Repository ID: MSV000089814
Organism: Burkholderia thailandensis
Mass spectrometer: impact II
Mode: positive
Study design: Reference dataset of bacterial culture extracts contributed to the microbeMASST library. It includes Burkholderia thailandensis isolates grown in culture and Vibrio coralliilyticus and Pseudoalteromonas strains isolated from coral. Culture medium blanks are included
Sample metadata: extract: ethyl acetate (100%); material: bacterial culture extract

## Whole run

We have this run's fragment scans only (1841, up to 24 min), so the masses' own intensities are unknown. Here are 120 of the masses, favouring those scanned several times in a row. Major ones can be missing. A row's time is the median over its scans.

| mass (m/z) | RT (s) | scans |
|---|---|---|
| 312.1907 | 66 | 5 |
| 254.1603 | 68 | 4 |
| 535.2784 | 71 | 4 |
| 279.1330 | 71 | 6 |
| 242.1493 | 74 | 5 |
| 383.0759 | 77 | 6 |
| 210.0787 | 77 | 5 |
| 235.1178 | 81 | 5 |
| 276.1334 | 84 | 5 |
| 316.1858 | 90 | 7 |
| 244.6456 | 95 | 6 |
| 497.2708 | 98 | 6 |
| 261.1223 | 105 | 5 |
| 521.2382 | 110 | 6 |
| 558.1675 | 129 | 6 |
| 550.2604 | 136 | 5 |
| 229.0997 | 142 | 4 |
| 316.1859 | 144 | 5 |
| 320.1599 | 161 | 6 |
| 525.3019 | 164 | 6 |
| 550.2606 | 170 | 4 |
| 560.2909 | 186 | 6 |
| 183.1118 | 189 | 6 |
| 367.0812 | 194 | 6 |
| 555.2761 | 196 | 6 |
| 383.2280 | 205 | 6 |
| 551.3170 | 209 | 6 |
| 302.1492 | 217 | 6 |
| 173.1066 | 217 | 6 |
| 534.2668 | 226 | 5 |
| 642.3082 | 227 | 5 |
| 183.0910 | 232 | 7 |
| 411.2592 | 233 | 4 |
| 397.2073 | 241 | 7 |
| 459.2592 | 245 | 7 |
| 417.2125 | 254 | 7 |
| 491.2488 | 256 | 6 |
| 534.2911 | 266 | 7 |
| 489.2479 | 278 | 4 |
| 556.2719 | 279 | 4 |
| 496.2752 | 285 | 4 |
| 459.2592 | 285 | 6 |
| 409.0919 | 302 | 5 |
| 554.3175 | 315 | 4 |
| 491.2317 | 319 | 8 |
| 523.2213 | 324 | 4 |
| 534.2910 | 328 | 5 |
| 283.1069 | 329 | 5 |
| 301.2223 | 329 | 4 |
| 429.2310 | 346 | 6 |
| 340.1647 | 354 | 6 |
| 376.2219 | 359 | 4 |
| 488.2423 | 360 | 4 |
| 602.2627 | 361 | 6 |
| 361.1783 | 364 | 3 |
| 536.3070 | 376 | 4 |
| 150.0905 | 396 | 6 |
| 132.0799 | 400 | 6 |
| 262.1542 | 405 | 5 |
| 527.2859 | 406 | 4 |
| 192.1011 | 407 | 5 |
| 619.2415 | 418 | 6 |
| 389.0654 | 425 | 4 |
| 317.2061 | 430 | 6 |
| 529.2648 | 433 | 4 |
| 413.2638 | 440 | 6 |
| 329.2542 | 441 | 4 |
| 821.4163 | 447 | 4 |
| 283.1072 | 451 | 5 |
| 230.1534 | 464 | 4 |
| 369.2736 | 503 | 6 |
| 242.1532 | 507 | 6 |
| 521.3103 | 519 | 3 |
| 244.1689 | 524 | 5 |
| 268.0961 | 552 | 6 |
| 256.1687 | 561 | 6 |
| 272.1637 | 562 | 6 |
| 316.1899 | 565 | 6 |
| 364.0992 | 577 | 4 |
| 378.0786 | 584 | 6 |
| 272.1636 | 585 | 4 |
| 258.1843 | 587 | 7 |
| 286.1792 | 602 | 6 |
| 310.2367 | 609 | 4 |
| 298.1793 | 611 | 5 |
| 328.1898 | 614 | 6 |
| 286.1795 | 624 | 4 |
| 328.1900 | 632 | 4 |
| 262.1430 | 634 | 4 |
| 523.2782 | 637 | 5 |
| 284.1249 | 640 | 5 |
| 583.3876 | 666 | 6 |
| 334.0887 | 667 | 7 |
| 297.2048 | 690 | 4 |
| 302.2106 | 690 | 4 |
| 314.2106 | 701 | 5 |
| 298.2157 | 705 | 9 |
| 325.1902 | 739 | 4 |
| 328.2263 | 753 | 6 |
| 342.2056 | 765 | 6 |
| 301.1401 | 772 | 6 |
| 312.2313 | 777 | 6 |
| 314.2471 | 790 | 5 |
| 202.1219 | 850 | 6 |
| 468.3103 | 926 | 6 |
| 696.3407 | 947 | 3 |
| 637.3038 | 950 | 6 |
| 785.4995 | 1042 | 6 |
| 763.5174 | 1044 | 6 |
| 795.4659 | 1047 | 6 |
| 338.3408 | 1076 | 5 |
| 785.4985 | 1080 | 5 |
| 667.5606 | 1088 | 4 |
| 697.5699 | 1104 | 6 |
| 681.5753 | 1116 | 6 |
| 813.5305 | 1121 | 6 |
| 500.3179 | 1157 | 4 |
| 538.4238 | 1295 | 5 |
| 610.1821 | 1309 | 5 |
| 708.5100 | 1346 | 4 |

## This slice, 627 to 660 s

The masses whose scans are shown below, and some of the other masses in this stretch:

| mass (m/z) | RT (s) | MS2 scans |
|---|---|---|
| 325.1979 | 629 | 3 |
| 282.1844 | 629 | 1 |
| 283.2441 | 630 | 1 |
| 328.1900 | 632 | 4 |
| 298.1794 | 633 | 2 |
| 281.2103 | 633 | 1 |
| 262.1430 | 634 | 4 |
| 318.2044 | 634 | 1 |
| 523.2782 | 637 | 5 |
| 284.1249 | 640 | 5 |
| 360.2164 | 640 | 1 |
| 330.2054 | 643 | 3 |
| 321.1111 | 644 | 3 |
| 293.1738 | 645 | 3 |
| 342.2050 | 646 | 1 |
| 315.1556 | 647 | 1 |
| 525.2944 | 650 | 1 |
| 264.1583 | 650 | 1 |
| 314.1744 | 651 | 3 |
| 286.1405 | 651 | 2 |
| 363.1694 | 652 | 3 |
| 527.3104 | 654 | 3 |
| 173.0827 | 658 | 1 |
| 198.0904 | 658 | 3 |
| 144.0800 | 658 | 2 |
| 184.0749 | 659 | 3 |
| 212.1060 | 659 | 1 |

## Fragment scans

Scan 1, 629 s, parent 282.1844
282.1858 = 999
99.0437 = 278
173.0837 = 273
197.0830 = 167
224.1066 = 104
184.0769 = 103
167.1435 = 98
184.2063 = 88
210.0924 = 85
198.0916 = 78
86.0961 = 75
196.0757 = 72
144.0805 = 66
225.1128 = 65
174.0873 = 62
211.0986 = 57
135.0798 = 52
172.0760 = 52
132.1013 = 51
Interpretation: Small ions: 144.0805 C10H10N+, 86.0961 C5H12N+. Possible markers: 86.0961 (leucine or isoleucine immonium).

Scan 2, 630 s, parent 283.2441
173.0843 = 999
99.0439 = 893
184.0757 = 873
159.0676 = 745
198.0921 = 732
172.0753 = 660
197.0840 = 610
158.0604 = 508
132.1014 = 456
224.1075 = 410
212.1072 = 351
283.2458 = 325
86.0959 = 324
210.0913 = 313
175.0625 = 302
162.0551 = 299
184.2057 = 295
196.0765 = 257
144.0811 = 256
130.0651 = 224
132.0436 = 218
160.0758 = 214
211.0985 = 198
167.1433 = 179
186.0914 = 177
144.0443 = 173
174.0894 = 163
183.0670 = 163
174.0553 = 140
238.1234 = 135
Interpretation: Unassigned.

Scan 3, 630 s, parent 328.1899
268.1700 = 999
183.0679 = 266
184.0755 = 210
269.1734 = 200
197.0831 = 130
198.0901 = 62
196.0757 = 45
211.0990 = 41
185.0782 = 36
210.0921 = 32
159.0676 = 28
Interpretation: Ion formula C20H26NO3+; adduct and structure open. Confidence 0.99. Likely class: Quinolines and derivatives.
Peak assignments: 268.1700 C18H22NO+; 198.0901 C13H12NO+; 197.0831 C13H11NO+•; 196.0757 C13H10NO+; 184.0755 C12H10NO+; 183.0679 C12H9NO+•

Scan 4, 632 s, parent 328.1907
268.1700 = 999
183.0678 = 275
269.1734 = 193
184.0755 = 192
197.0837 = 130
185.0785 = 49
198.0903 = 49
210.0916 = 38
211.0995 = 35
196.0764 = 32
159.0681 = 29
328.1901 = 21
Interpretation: Ion formula C20H26NO3+; adduct and structure open. Confidence 0.99. Likely class: Quinolines and derivatives.
Peak assignments: 328.1901 C20H26NO3+ (precursor); 268.1700 C18H22NO+; 198.0903 C13H12NO+; 197.0837 C13H11NO+•; 184.0755 C12H10NO+; 183.0678 C12H9NO+•

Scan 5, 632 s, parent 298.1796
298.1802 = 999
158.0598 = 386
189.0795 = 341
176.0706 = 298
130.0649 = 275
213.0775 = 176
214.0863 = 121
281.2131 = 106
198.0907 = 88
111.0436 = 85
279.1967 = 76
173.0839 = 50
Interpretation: Ion formula C19H24NO2+; adduct and structure open. Confidence 0.98.
Peak assignments: 298.1802 C19H24NO2+ (precursor); 214.0863 C13H12NO2+; 213.0775 C13H11NO2+•; 198.0907 C13H12NO+; 176.0706 C10H10NO2+; 173.0839 C11H11NO+•; 158.0598 C10H8NO+; 130.0649 C9H8N+; 111.0436 C6H7O2+

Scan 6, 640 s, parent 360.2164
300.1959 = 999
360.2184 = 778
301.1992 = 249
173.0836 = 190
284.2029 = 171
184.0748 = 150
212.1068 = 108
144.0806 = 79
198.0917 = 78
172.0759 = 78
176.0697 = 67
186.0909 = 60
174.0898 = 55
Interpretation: Formula candidates: C21H30NO4+ 0.63. Assuming C21H30NO4+: assigned ions: 300.1959 C19H26NO2+, 212.1068 C14H14NO+, 198.0917 C13H12NO+, 186.0909 C12H12NO+, 184.0748 C12H10NO+, 176.0697 C10H10NO2+, 172.0759 C11H10NO+, 144.0806 C10H10N+. Precursor loses C2H4O2 to 300.1959.

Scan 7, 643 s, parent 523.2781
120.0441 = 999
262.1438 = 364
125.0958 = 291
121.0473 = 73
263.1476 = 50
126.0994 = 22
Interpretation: Ion formula probably C30H39N2O6+. Confidence 0.80. Likely class: Benzene and substituted derivatives.
Peak assignments: 262.1438 C15H20NO3+; 125.0958 C8H13O+; 120.0441 C7H6NO+

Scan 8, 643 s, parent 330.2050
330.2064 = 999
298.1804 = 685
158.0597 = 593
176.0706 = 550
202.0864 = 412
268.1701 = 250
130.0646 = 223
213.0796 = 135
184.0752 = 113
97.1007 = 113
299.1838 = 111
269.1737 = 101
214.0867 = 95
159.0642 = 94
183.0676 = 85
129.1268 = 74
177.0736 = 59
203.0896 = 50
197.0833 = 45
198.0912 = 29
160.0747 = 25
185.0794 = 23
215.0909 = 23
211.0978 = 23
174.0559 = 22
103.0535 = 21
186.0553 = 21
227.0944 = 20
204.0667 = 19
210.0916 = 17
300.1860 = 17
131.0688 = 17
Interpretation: C20H28NO3+; most likely C20H27NO3 as [M+H]+. No structure assigned. Confidence 0.84.
Peak assignments: 330.2064 C20H28NO3+ (precursor); 298.1804 C19H24NO2+; 268.1701 C18H22NO+; 214.0867 C13H12NO2+; 202.0864 C12H12NO2+; 198.0912 C13H12NO+; 184.0752 C12H10NO+; 183.0676 C12H9NO+•; 176.0706 C10H10NO2+; 158.0597 C10H8NO+; 130.0646 C9H8N+; 129.1268 C8H17O+; 97.1007 C7H13+

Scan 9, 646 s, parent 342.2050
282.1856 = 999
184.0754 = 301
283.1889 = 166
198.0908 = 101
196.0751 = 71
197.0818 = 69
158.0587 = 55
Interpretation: Formula candidates: C21H28NO3+ 0.87. If right, neutral C21H27NO3, [M+H]+. Assuming C21H28NO3+: assigned ions: 282.1856 C19H24NO+, 198.0908 C13H12NO+, 196.0751 C13H10NO+, 184.0754 C12H10NO+. Precursor loses C2H4O2 to 282.1856.

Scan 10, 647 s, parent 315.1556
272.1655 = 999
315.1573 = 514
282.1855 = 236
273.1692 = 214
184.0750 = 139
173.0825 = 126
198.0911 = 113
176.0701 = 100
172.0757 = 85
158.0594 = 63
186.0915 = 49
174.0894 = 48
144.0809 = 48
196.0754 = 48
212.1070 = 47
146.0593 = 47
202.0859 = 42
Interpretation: Ion formula C17H24NaO4+; adduct and structure open. This ion alone may not settle the call. Some main peaks are unassigned, so the spectrum may be mixed.

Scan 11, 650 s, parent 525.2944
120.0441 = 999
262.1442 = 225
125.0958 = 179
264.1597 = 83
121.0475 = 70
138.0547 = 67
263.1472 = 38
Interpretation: Small ions: 138.0547 C7H8NO2+, 125.0958 C8H13O+.

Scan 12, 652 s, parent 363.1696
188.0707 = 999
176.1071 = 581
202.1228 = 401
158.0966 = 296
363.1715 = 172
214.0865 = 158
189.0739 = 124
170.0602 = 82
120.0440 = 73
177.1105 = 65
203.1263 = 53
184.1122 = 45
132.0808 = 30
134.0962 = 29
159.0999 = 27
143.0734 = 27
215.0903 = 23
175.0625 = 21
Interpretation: C22H23N2O3+; most likely C22H22N2O3 as [M+H]+. No structure assigned. Confidence 0.87.
Peak assignments: 363.1715 C22H23N2O3+ (precursor); 214.0865 C13H12NO2+; 202.1228 C13H16NO+; 188.0707 C11H10NO2+; 184.1122 C13H14N+; 176.1071 C11H14NO+; 170.0602 C11H8NO+; 158.0966 C11H12N+; 120.0440 C7H6NO+

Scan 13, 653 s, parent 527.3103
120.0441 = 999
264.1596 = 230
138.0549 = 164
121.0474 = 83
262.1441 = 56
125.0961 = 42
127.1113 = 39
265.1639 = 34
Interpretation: Ion formula probably C30H43N2O6+. Confidence 0.81.
Peak assignments: 264.1596 C15H22NO3+; 262.1441 C15H20NO3+; 138.0549 C7H8NO2+; 125.0961 C8H13O+; 120.0441 C7H6NO+
Possible structures for C15H21NO3 [2M+H]+ (probability): N-octanoylanthranilic acid, CCCCCCCC(=O)Nc1ccccc1C(=O)O (26%); octanoyl 2-aminobenzoate, CCCCCCCC(=O)OC(=O)c1ccccc1N (5%); something else (69%)

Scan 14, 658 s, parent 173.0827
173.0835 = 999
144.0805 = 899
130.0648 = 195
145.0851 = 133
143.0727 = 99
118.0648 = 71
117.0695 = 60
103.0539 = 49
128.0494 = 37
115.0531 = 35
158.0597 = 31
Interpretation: Precursor loses CH2O to 143.0727. Small ions: 144.0805 C10H10N+, 130.0648 C9H8N+, 118.0648 C8H8N+, 117.0695 C9H9+, 103.0539 C8H7+. Possible markers: 130.0648 (indole methylene).

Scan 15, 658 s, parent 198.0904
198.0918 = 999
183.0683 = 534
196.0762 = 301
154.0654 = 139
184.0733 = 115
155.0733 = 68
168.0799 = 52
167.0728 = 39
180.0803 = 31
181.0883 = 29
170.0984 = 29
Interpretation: C13H12NO+; most likely C13H11NO as [M+H]+. No structure assigned. Confidence 0.87.
Peak assignments: 198.0918 C13H12NO+ (precursor); 183.0683 C12H9NO+•; 180.0803 C13H10N+; 168.0799 C12H10N+; 155.0733 C11H9N+•; 154.0654 C11H8N+

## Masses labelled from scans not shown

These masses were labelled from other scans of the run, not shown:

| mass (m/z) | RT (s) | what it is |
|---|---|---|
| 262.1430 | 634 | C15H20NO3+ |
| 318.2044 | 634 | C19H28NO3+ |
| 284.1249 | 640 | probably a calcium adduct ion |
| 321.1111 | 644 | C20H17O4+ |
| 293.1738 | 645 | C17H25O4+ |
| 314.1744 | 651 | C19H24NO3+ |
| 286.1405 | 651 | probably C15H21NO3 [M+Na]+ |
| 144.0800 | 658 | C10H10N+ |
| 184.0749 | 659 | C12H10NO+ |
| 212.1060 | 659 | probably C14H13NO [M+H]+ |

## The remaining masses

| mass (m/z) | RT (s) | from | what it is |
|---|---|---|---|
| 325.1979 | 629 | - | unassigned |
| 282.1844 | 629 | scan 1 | unassigned |
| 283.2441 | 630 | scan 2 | unassigned |
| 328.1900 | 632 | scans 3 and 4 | C20H26NO3+ |
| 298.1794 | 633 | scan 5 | C19H24NO2+ |
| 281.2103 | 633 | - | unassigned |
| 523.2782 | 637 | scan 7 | tentatively C30H39N2O6+ |
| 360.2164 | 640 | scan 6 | unassigned |
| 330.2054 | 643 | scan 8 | probably C20H27NO3 [M+H]+ |
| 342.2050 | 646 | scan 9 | unassigned |
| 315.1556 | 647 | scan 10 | probably C17H24NaO4+ (the spectrum may be mixed) |
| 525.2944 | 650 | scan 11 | unassigned |
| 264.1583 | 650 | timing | probably [M+H]+ of the molecule that gives 286.1405 (C15H21NO3) |
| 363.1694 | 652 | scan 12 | probably C22H22N2O3 [M+H]+ |
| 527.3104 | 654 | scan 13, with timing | probably [2M+H]+ of the molecule that gives 286.1405 (C15H21NO3) |
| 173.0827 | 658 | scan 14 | unassigned |
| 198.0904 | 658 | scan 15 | probably C13H11NO [M+H]+ |

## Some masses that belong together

- At 651 s, 3 masses probably come from one molecule, C15H21NO3: 286.1405 [M+Na]+, 264.1583 [M+H]+ and 527.3104 [2M+H]+.